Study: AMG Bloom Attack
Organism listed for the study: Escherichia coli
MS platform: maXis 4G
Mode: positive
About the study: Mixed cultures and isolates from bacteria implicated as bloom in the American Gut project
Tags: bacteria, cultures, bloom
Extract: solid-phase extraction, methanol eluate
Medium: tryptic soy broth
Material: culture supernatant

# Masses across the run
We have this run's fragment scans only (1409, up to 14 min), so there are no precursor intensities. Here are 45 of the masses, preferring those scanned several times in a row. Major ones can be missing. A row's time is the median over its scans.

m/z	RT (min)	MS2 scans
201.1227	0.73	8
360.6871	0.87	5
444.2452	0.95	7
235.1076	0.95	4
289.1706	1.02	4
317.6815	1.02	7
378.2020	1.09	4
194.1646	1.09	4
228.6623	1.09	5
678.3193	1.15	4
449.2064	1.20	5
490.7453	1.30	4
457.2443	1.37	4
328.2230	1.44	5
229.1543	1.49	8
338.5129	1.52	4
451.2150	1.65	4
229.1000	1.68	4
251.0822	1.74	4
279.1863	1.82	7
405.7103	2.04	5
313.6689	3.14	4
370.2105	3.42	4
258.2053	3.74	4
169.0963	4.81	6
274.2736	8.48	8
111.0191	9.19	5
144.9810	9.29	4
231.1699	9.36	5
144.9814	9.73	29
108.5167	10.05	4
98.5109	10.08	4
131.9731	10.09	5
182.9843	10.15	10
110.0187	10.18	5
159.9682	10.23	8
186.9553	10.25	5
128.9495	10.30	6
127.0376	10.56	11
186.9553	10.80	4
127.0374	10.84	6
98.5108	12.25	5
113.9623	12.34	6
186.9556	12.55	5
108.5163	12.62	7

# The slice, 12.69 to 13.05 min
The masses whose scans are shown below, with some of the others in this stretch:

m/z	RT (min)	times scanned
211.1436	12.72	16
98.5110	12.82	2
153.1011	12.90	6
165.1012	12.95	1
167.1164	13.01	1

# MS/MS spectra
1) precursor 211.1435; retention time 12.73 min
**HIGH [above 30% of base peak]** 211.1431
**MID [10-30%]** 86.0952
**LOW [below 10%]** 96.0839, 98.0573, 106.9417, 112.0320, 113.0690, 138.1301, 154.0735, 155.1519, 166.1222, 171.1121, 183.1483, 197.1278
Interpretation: [M+H]+ of C11H18N2O2; a weak lead is Cyclo(proline-leucine), CC(C)CC1NC(=O)C2CCCN2C1=O or something close to it. Confidence 0.58. Class: Carboxylic acids and derivatives.
Peak formulas, by exact mass:
86.0952: C5H12N+
113.0690: C5H9N2O+
155.1519: C9H19N2+
166.1222: C10H16NO+
171.1121: C8H15N2O2+
183.1483: C10H19N2O+
197.1278: C10H17N2O2+
211.1431: precursor

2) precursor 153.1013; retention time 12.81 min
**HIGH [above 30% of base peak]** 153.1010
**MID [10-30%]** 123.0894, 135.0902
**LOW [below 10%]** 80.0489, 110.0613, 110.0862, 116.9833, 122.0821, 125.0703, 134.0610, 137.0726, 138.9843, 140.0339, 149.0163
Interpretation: C8H13N2O+; most likely C8H12N2O as [M+H]+. No structure assigned. Confidence 0.79.
Peak formulas, by exact mass:
80.0489: C5H6N+
123.0894: C7H11N2+
125.0703: C6H9N2O+
135.0902: C8H11N2+
153.1010: precursor
Candidates for C8H12N2O [M+H]+, with the chance of each:
Cc1cnc(CCO)c(C)n1 (in silico) 9%
CCc1cnc(CCO)cn1 (in silico) 3%
CCc1cncc(CCO)n1 (in silico) 3%
something else 85%

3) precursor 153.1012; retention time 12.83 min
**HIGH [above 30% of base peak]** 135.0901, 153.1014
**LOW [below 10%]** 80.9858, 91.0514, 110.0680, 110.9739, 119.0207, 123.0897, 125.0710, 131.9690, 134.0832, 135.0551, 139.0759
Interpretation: C8H13N2O+; most likely C8H12N2O as [M+H]+. No structure assigned. A better scan would help confirm this. Confidence 0.80.
Peak formulas, by exact mass:
123.0897: C7H11N2+
125.0710: C6H9N2O+
135.0901: C8H11N2+
153.1014: precursor

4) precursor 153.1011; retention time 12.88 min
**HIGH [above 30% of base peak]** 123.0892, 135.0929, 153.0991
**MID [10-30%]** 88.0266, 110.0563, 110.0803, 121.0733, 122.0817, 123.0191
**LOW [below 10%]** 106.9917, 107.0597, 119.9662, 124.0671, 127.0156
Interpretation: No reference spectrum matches. No formula scored well. Neutral losses: CH2O to 123.0892, CH4O to 121.0733.

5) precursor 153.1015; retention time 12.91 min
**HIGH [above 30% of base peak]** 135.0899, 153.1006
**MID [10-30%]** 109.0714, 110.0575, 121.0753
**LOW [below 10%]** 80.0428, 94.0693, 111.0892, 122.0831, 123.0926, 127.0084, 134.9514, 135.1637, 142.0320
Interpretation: Ion formula probably C8H13N2O+. Confidence 0.60.
Peak formulas, by exact mass:
110.0575: C6H8NO+
111.0892: C6H11N2+
121.0753: C7H9N2+
135.0899: C8H11N2+
153.1006: precursor
Candidates for C8H12N2O [M+H]+, with the chance of each:
CCc1cnc(CCO)cn1 (in silico) 4%
(2,5-dimethyl-6-methylidene-1H-pyrazin-3-yl)methanol, C=C1NC(C)=C(CO)N=C1C 4%
5,6-dimethyl-1,4-diazabicyclo[4.2.0]oct-4-en-8-one, CC1=NCCN2C(=O)CC12C 3%
something else 89%

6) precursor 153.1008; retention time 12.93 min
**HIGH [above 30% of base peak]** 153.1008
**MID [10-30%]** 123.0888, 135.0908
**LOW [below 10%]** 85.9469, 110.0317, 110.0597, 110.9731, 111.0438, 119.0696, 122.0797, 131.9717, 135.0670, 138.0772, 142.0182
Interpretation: The ion is C8H13N2O+. A better scan would help confirm this.

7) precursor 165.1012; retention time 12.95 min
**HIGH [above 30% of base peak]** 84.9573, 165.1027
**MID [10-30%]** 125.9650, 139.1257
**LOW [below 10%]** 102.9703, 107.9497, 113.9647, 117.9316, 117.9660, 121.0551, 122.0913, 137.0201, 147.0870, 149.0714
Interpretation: Ion formula probably C9H13N2O+. A better scan would help confirm this.

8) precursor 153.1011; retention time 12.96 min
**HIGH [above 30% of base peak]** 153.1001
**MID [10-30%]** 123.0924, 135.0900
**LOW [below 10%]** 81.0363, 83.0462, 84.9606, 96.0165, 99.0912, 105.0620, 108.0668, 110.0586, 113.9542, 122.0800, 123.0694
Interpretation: C8H13N2O+; most likely C8H12N2O as [M+H]+. No structure assigned. A better scan would help confirm this. Confidence 0.72.
Peak formulas, by exact mass:
99.0912: C5H11N2+
110.0586: C6H8NO+
123.0924: C7H11N2+
135.0900: C8H11N2+
153.1001: precursor
Candidates for C8H12N2O [M+H]+, with the chance of each:
Cc1cnc(CCO)c(C)n1 (in silico) 5%
CCc1cnc(CCO)cn1 (in silico) 4%
CCc1cncc(CCO)n1 (in silico) 3%
something else 88%

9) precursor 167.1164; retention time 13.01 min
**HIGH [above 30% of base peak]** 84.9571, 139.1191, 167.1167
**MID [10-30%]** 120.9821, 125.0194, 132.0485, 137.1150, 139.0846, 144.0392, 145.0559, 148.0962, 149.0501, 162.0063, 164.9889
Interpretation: Ion formula probably C9H15N2O+. A better scan would help confirm this. Some main peaks are unassigned, so the spectrum may be mixed.

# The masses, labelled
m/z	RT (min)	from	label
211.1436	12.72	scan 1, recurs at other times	tentatively Cyclo(proline-leucine) or an isomer, C11H18N2O2 [M+H]+ (perhaps background, or a peak's tail)
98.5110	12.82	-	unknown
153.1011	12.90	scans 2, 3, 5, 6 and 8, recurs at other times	probably C8H12N2O [M+H]+ (perhaps background, or a peak's tail)
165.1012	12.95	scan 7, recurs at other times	tentatively C9H13N2O+ (perhaps background, or a peak's tail)
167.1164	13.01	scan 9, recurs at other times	tentatively C9H15N2O+ (the spectrum may be mixed) (perhaps background, or a peak's tail)